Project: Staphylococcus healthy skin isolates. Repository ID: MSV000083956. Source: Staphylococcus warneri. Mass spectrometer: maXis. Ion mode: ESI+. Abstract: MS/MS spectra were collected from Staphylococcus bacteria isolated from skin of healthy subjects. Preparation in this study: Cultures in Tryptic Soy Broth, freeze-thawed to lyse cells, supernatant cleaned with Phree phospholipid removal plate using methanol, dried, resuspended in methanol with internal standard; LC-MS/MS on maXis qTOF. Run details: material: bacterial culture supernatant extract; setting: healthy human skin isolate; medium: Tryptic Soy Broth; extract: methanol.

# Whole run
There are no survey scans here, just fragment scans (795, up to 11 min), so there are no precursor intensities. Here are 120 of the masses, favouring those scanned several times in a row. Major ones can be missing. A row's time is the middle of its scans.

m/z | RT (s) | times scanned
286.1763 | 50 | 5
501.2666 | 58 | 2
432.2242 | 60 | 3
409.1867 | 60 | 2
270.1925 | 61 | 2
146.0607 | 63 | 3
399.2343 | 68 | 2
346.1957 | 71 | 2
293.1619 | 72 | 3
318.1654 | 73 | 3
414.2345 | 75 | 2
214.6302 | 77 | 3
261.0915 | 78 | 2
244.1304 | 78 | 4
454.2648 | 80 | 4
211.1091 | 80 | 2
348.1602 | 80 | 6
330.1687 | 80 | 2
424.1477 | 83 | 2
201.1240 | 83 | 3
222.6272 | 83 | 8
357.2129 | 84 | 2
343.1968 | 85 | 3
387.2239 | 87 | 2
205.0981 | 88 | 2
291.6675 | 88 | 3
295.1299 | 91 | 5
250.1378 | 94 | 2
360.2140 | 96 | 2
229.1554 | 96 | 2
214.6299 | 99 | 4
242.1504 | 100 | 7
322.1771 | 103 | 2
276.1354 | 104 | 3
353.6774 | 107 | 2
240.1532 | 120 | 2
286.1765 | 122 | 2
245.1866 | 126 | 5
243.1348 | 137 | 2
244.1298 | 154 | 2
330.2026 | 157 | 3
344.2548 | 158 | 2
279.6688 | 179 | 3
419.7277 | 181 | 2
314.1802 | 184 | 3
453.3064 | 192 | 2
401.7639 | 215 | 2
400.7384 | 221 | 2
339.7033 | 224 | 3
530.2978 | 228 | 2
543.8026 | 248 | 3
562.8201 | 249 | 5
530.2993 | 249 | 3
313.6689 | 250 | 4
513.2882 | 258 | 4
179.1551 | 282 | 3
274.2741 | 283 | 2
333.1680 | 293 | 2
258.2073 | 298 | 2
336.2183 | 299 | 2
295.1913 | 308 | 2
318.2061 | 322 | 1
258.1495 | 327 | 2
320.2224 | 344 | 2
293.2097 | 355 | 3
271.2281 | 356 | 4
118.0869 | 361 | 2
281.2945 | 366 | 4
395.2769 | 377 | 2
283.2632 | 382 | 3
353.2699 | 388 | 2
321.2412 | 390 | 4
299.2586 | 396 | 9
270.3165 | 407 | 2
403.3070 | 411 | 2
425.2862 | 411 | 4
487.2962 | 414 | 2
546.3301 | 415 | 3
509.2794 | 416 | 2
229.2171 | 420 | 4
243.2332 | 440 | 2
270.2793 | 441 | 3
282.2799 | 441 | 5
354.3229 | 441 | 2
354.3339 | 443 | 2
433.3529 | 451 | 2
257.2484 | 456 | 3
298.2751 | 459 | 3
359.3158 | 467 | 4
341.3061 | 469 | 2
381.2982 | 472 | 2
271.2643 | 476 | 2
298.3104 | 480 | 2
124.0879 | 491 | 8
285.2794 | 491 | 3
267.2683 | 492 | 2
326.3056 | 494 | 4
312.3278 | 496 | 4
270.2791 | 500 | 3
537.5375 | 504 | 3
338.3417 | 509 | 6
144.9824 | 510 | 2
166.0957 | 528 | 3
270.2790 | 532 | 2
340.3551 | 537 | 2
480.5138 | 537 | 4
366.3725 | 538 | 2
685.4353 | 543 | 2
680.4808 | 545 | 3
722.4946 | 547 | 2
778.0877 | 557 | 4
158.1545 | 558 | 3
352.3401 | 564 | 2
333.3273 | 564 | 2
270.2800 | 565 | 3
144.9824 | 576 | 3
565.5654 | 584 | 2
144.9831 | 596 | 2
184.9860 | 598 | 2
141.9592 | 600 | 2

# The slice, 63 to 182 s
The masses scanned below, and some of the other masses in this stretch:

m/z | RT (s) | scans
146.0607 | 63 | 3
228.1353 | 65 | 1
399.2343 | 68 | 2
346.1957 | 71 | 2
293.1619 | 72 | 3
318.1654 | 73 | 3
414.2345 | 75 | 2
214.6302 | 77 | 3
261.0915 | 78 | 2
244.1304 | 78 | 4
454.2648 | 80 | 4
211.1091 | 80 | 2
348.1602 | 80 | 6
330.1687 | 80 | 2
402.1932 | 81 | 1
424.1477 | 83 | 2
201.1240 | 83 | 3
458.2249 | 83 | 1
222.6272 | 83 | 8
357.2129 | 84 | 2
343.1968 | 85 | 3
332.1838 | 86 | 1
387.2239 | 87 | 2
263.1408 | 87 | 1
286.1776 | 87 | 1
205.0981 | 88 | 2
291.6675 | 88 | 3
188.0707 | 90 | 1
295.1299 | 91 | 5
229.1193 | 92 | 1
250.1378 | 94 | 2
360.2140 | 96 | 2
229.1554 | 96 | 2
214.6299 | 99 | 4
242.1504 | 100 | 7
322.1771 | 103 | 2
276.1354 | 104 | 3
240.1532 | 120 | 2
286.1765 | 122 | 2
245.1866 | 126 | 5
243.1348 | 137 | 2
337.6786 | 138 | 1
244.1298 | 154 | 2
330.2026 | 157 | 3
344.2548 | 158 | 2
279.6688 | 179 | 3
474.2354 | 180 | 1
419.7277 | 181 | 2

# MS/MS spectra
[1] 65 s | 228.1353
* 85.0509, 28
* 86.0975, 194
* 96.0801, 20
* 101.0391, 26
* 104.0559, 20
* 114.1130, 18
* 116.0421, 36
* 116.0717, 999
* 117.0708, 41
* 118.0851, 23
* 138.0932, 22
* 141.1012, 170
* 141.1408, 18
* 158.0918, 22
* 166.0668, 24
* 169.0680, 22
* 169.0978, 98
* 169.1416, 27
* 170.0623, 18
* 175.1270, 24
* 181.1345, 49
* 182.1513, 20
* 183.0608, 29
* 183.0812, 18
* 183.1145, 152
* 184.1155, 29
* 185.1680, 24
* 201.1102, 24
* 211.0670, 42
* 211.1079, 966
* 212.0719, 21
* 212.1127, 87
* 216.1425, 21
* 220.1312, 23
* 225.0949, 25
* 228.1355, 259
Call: The ion is C10H18N3O3+.
Candidates for C10H17N3O3 [M+H]+, with the chance of each: CC(C)CC1NC(=O)C(CC(N)=O)NC1=O: 17%; Cordycedipeptide A, CCC(C)C1NC(=O)C(CC(N)=O)NC1=O: 15%; something else: 68%
Peak assignments: 86.0975 C5H12N+; 116.0717 C5H10NO2+; 117.0708 C9H9+; 141.1012 C7H13N2O+ (loss of C3H5NO2); 169.0978 C8H13N2O2+ (loss of C2H5NO); 183.1145 C9H15N2O2+ (loss of CH3NO); 211.1079 C10H15N2O3+ (loss of NH3); 228.1355 C10H18N3O3+ precursor

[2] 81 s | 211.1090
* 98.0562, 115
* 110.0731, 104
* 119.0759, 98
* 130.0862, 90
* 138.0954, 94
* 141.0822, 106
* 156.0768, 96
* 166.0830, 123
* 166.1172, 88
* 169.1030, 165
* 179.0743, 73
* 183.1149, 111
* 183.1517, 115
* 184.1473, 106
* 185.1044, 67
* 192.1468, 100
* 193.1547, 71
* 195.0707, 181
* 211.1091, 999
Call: Best ion formula, uncertain: C10H15N2O3+. A better scan would help confirm this.

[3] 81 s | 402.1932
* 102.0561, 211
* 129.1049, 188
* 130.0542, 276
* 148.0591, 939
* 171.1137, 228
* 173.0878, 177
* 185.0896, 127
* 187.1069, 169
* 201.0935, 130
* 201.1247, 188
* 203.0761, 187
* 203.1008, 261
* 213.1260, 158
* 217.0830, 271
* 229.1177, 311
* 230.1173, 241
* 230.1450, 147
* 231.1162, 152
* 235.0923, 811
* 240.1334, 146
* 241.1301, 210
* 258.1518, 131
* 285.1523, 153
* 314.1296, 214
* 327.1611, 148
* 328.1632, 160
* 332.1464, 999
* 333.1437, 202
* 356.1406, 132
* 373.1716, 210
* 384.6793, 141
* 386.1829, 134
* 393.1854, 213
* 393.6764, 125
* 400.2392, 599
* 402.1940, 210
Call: Mass differences fit C2H5NO2 to 327.1611. Low-mass fragments fit 102.0561 C4H8NO2+.

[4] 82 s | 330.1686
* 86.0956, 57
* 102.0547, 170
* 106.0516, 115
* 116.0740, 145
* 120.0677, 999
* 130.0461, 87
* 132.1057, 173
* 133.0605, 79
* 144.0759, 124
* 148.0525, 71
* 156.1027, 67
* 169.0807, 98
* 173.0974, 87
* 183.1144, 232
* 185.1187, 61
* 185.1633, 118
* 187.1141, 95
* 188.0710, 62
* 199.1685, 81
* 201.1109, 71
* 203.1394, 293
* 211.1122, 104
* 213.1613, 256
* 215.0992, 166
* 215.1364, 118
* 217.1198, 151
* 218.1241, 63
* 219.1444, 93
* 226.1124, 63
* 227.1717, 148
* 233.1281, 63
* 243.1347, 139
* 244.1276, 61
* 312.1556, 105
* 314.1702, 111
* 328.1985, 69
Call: Best ion formula, uncertain: C14H24N3O6+. A better scan would help confirm this.
Peak assignments: 86.0956 C5H12N+; 102.0547 C4H8NO2+; 133.0605 C4H9N2O3+; 144.0759 C5H10N3O2+; 156.1027 C8H14NO2+; 169.0807 C4H13N2O5+; 173.0974 C12H13O+; 183.1144 C9H15N2O2+; 185.1633 C10H21N2O+; 188.0710 C11H10NO2+; 199.1685 C12H23O2+; 201.1109 C10H17O4+; 203.1394 C9H19N2O3+; 213.1613 C11H21N2O2+; 215.1364 C10H19N2O3+; 217.1198 C9H17N2O4+; 233.1281 C13H17N2O2+; 243.1347 C11H19N2O4+ (loss of C3H5NO2); 244.1276 C10H18N3O4+ (loss of C4H6O2); 312.1556 C14H22N3O5+ (loss of H2O)

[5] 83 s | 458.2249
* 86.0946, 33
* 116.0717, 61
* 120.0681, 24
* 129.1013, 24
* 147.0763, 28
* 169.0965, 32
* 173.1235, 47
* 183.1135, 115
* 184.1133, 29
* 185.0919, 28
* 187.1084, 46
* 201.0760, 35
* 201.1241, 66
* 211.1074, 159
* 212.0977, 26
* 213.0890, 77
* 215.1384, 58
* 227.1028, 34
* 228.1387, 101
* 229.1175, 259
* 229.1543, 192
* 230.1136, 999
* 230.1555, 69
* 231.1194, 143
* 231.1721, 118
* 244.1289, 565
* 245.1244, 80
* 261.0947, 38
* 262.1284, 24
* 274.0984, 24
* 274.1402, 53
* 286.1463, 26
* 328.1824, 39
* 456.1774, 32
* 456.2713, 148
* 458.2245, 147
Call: Likely formula C19H31N5O8 ([M+H]+, ion C19H32N5O8+).
Candidates for C19H31N5O8 [M+H]+, with the chance of each: CC(C)C(NC(=O)C(N)CCC(=O)O)C(=O)N1CCCC1C(=O)NC(CC(N)=O)C(=O)O (in silico): 16%; something else: 84%
Peak assignments: 116.0717 C5H10NO2+; 183.1135 C9H15N2O2+; 187.1084 C8H15N2O3+; 201.1241 C9H17N2O3+; 211.1074 C10H15N2O3+; 215.1384 C10H19N2O3+; 228.1387 C15H18NO+; 229.1175 C10H17N2O4+; 229.1543 C11H21N2O3+; 230.1136 C9H16N3O4+; 244.1289 C10H18N3O4+; 245.1244 C9H17N4O4+; 458.2245 C19H32N5O8+ precursor

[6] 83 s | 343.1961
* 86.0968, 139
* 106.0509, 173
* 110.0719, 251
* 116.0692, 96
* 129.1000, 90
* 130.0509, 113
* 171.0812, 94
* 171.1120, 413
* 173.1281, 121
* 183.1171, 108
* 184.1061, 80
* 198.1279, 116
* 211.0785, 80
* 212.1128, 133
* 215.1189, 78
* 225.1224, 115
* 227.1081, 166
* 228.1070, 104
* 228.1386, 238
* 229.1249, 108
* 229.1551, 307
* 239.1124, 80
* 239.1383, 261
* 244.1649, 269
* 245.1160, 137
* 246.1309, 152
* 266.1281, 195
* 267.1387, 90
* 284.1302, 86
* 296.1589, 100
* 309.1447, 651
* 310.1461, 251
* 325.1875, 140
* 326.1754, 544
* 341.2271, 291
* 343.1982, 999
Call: Best ion formula, uncertain: C15H27N4O5+. A better scan would help confirm this.
Peak assignments: 86.0968 C5H12N+; 106.0509 C3H8NO3+; 110.0719 C5H8N3+; 130.0509 C5H8NO3+; 171.0812 C12H11O+; 171.1120 C8H15N2O2+; 173.1281 C8H17N2O2+; 184.1061 C8H14N3O2+; 198.1279 C14H16N+; 215.1189 C13H15N2O+; 225.1224 C11H17N2O3+; 229.1551 C11H21N2O3+; 239.1124 C10H15N4O3+; 239.1383 C12H19N2O3+; 244.1649 C11H22N3O3+ (loss of C4H5NO2); 246.1309 C11H20NO5+ (loss of C4H7N3); 296.1589 C14H22N3O4+ (loss of CH5NO); 325.1875 C15H25N4O4+ (loss of H2O); 343.1982 C15H27N4O5+ precursor

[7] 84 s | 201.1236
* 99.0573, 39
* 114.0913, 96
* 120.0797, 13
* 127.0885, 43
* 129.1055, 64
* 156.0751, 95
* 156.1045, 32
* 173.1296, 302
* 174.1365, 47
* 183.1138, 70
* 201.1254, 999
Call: Best ion formula, uncertain: C9H17N2O3+.
Candidates for C9H16N2O3 [M+H]+, with the chance of each: CC(C)CC1N=C(O)C(CO)N=C1O: 28%; something else: 72%
Peak assignments: 114.0913 C6H12NO+ (loss of C3H5NO2); 120.0797 C8H10N+; 173.1296 C8H17N2O2+ (loss of CO); 183.1138 C9H15N2O2+ (loss of H2O); 201.1254 C9H17N2O3+ precursor

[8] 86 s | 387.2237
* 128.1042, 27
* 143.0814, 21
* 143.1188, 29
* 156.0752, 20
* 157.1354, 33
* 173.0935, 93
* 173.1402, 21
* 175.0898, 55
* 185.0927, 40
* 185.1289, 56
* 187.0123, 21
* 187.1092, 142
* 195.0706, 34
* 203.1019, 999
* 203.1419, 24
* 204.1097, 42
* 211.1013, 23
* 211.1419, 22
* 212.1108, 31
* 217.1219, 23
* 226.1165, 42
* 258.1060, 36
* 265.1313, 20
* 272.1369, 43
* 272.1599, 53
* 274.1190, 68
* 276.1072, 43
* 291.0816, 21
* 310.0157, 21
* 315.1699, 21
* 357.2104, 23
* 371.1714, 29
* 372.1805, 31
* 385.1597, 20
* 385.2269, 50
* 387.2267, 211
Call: Likely formula C17H30N4O6 ([M+H]+, ion C17H31N4O6+). A better scan would help confirm this.
Peak assignments: 173.0935 C7H13N2O3+; 185.0927 C8H13N2O3+; 185.1289 C9H17N2O2+; 187.1092 C8H15N2O3+; 203.1019 C8H15N2O4+; 226.1165 C10H16N3O3+; 272.1369 C15H18N3O2+; 272.1599 C12H22N3O4+; 274.1190 C14H16N3O3+; 387.2267 C17H31N4O6+ precursor

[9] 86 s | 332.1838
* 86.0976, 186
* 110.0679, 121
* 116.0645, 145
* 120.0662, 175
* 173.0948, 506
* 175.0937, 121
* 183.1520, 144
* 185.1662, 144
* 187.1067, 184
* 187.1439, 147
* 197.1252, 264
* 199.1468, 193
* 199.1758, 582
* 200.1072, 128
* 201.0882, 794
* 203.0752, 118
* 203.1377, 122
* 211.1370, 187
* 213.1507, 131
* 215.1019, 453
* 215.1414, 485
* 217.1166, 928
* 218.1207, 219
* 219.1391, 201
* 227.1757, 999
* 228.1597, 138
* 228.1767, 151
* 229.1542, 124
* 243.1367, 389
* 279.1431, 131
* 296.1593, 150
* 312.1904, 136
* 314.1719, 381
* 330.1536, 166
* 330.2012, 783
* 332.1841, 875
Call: Mass differences fit H2O to 314.1719. Low-mass fragments fit 86.0976 C5H12N+. Often a marker: 86.0976 (leucine or isoleucine immonium); isomers are possible.

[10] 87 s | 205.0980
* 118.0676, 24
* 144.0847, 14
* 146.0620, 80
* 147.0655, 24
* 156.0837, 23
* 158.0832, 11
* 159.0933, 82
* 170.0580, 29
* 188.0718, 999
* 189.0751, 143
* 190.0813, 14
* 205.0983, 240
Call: Likely Tryptophan, NC(Cc1c[nH]c2ccccc12)C(=O)O (C11H12N2O2, [M+H]+).
Candidates for C11H12N2O2 [M+H]+, with the chance of each: Tryptophan, NC(Cc1c[nH]c2ccccc12)C(=O)O: 83%; something else: 17%
Peak assignments: 159.0933 C10H11N2+ tryptophan immonium; 188.0718 C11H10NO2+ (loss of NH3); 205.0983 C11H13N2O2+ precursor

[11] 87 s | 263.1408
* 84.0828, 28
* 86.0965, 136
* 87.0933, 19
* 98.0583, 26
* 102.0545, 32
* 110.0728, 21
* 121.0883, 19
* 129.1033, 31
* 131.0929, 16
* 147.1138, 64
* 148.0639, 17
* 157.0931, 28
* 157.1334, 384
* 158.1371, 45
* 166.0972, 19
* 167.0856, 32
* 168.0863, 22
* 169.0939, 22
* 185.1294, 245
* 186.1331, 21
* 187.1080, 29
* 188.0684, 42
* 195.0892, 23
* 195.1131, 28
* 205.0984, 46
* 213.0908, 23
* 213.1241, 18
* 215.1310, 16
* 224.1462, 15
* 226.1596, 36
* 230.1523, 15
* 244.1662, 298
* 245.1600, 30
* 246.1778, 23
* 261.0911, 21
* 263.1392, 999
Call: Low-mass fragments fit 102.0545 C4H8NO2+, 87.0933 C4H11N2+, 86.0965 C5H12N+. Often a marker: 86.0965 (leucine or isoleucine immonium); isomers are possible.

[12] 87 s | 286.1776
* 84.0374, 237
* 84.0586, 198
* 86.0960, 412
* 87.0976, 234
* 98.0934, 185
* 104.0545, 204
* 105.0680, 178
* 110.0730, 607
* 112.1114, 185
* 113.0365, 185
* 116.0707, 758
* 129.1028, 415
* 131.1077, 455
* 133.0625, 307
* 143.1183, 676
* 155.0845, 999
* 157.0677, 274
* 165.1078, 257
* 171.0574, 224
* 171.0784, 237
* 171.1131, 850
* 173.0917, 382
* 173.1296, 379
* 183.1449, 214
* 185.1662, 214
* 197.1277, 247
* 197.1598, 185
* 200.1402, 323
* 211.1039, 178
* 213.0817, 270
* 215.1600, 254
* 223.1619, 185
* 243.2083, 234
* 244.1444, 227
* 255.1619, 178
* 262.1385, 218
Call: Low-mass fragments fit 116.0707 C5H10NO2+, 112.1114 C7H14N+, 86.0960 C5H12N+. Often a marker: 86.0960 (leucine or isoleucine immonium); isomers are possible.

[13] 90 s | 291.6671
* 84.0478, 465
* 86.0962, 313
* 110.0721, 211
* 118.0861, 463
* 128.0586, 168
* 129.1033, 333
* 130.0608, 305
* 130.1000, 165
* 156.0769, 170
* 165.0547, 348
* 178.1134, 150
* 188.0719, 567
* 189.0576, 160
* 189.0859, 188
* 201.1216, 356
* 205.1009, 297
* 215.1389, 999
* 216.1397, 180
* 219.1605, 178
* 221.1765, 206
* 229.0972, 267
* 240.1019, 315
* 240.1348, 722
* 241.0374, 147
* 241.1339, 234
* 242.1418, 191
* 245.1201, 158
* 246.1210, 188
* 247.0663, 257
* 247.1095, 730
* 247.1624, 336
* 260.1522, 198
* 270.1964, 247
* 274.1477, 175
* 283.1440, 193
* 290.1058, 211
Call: Low-mass fragments fit 86.0962 C5H12N+. Often a marker: 86.0962 (leucine or isoleucine immonium); isomers are possible.

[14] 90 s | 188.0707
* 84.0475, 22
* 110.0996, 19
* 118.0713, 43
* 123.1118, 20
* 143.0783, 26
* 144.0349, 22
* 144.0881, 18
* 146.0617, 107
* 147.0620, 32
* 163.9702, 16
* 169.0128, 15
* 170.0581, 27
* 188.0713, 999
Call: Appears at about the same time as scan 10, and together they fit one molecule, C11H12N2O2, as [M+H]+ there and [M+H-NH3]+ here. The ion is then C11H10NO2+.

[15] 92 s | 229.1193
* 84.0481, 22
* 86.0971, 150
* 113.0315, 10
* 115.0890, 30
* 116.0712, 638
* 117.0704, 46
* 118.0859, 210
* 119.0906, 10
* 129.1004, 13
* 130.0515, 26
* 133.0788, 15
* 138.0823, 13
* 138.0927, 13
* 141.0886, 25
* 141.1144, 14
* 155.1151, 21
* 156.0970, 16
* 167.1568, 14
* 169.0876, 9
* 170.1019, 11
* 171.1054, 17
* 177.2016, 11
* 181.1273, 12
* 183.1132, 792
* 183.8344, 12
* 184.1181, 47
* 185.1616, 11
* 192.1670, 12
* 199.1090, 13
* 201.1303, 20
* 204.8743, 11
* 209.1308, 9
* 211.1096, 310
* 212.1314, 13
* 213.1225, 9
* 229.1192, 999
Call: [M+H]+ of C10H16N2O4; a weak lead is Pyroglutamylvaline, CC(C)C(NC(=O)C1CCC(=O)N1)C(=O)O or something close to it.
Candidates for C10H16N2O4 [M+H]+, with the chance of each: Pyroglutamylvaline, CC(C)C(NC(=O)C1CCC(=O)N1)C(=O)O: 31%; 3-(3,6-dioxo-5-propan-2-ylpiperazin-2-yl)propanoic acid, CC(C)C1NC(=O)C(CCC(=O)O)NC1=O: 11%; something else: 58%
Peak assignments: 86.0971 C5H12N+; 116.0712 C5H10NO2+; 117.0704 C9H9+; 118.0859 C5H12NO2+; 183.1132 C9H15N2O2+ (loss of CH2O2); 211.1096 C10H15N2O3+ (loss of H2O); 229.1192 C10H17N2O4+ precursor

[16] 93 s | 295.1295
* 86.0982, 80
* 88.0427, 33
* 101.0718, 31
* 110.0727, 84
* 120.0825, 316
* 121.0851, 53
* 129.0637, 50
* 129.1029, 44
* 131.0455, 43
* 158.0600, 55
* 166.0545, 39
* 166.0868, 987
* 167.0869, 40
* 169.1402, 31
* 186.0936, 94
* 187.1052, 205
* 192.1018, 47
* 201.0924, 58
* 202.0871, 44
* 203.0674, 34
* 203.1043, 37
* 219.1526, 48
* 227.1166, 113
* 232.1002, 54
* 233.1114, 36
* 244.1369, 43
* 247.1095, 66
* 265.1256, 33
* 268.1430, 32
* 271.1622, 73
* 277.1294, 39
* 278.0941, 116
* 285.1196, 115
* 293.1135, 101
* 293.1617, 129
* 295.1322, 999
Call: Tentatively Glutamylphenylalanine, NC(CCC(=O)NC(Cc1ccccc1)C(=O)O)C(=O)O (C14H18N2O5, [M+H]+).
Candidates for C14H18N2O5 [M+H]+, with the chance of each: Glutamylphenylalanine, NC(CCC(=O)NC(Cc1ccccc1)C(=O)O)C(=O)O: 58%; CC(=O)NC(CO)C(=O)NC(Cc1ccccc1)C(=O)O: 6%; COC(=O)NCCC(=O)NC(Cc1ccccc1)C(=O)O: 5%; COC(=O)CCNC(=O)NC(Cc1ccccc1)C(=O)O: 4%; something else: 27%
Peak assignments: 86.0982 C5H12N+; 120.0825 C8H10N+; 129.1029 C6H13N2O+; 131.0455 C4H7N2O3+; 158.0600 C10H8NO+; 166.0868 C9H12NO2+; 167.0869 C13H11+; 187.1052 C8H15N2O3+; 192.1018 C11H14NO2+; 201.0924 C13H13O2+ (loss of CH6N2O3); 202.0871 C12H12NO2+ (loss of C2H7NO3); 247.1095 C13H15N2O3+ (loss of CH4O2)

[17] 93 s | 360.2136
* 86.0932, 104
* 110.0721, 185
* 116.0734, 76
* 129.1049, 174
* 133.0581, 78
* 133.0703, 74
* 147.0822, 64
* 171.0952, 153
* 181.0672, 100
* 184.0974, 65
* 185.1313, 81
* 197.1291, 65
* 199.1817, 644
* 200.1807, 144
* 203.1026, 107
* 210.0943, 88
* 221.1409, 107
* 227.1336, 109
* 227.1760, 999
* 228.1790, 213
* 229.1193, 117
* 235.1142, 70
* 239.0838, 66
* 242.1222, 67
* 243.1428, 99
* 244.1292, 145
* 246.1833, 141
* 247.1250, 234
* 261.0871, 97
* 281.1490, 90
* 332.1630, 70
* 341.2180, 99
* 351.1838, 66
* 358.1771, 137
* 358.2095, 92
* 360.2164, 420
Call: Likely formula C16H29N3O6 ([M+H]+, ion C16H30N3O6+). A better scan would help confirm this.
Candidates for C16H29N3O6 [M+H]+, with the chance of each: Leu-Leu-Asp, CC(C)CC(N)C(=O)NC(CC(C)C)C(=O)NC(CC(=O)O)C(=O)O: 10%; Ile-Ile-Asp, CCC(C)C(N)C(=O)NC(C(=O)NC(CC(=O)O)C(=O)O)C(C)CC: 9%; Leu-Ile-Asp, CCC(C)C(NC(=O)C(N)CC(C)C)C(=O)NC(CC(=O)O)C(=O)O: 9%; Ile-Leu-Asp, CCC(C)C(N)C(=O)NC(CC(C)C)C(=O)NC(CC(=O)O)C(=O)O: 9%; something else: 63%
Peak assignments: 110.0721 C5H8N3+; 184.0974 C9H14NO3+; 185.1313 C14H17+; 197.1291 C10H17N2O2+; 199.1817 C11H23N2O+; 203.1026 C8H15N2O4+; 227.1760 C12H23N2O2+; 244.1292 C10H18N3O4+; 246.1833 C11H24N3O3+; 281.1490 C14H21N2O4+; 360.2164 C16H30N3O6+ precursor

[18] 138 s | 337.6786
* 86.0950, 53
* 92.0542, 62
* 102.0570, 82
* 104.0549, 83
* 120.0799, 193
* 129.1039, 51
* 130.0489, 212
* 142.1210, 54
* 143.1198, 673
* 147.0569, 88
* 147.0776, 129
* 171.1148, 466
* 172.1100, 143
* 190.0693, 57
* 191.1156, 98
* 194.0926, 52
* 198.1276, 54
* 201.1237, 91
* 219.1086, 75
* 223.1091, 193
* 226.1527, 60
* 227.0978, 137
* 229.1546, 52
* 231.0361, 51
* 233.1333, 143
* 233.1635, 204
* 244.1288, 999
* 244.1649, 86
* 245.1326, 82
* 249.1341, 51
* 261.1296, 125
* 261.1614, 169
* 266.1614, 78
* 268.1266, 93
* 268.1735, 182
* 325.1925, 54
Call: Low-mass fragments fit 129.1039 C6H13N2O+, 86.0950 C5H12N+.

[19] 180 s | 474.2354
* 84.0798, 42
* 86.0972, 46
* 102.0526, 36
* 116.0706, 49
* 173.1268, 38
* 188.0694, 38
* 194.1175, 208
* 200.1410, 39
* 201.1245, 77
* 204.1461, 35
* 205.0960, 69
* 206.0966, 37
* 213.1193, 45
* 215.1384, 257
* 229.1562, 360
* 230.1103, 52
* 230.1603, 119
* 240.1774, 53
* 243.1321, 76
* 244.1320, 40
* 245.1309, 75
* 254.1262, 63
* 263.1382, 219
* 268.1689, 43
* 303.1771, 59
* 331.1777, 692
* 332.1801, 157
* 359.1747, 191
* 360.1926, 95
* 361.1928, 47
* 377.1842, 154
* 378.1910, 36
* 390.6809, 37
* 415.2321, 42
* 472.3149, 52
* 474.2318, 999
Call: Low-mass fragments fit 116.0706 C5H10NO2+, 86.0972 C5H12N+, 84.0798 C5H10N+.

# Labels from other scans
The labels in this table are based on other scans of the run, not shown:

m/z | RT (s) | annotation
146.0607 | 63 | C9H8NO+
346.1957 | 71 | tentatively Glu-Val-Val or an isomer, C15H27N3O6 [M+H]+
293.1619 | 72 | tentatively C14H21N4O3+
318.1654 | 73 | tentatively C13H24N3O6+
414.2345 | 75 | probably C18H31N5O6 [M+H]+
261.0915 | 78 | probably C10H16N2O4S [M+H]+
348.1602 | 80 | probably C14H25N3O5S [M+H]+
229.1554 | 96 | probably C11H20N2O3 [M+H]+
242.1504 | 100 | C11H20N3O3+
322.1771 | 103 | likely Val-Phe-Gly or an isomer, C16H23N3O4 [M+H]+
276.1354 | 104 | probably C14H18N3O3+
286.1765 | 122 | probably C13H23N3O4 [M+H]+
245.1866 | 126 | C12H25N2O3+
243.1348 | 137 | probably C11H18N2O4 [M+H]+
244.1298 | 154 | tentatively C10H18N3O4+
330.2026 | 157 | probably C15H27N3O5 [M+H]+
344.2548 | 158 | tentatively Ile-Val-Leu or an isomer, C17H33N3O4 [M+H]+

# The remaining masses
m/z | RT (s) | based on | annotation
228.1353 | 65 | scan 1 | C10H18N3O3+
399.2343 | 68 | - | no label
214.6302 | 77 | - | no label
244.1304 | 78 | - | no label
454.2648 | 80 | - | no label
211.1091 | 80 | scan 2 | tentatively C10H15N2O3+
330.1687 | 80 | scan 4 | tentatively C14H24N3O6+
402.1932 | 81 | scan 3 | no label
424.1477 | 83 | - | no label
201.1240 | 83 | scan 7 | tentatively C9H17N2O3+
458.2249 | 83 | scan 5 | probably C19H31N5O8 [M+H]+
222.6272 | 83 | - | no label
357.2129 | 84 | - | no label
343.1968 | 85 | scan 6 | tentatively C15H27N4O5+
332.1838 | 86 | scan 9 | no label
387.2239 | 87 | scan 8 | probably C17H30N4O6 [M+H]+
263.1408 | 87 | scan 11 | no label
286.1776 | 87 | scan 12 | no label
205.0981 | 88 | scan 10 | likely Tryptophan, C11H12N2O2 [M+H]+
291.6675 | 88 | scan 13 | no label
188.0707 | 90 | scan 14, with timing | probably [M+H-NH3]+ of the molecule that gives 205.0981 (likely Tryptophan)
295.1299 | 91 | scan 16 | tentatively Glutamylphenylalanine, C14H18N2O5 [M+H]+
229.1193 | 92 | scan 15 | tentatively Pyroglutamylvaline or an isomer, C10H16N2O4 [M+H]+
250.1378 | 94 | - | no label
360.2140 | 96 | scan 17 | probably C16H29N3O6 [M+H]+
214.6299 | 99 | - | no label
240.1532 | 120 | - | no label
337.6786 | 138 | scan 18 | no label
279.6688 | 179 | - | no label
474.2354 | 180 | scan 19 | no label
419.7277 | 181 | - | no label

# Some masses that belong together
- At 88 s, 2 masses probably come from one molecule, likely Tryptophan (C11H12N2O2): 205.0981 [M+H]+ and 188.0707 [M+H-NH3]+.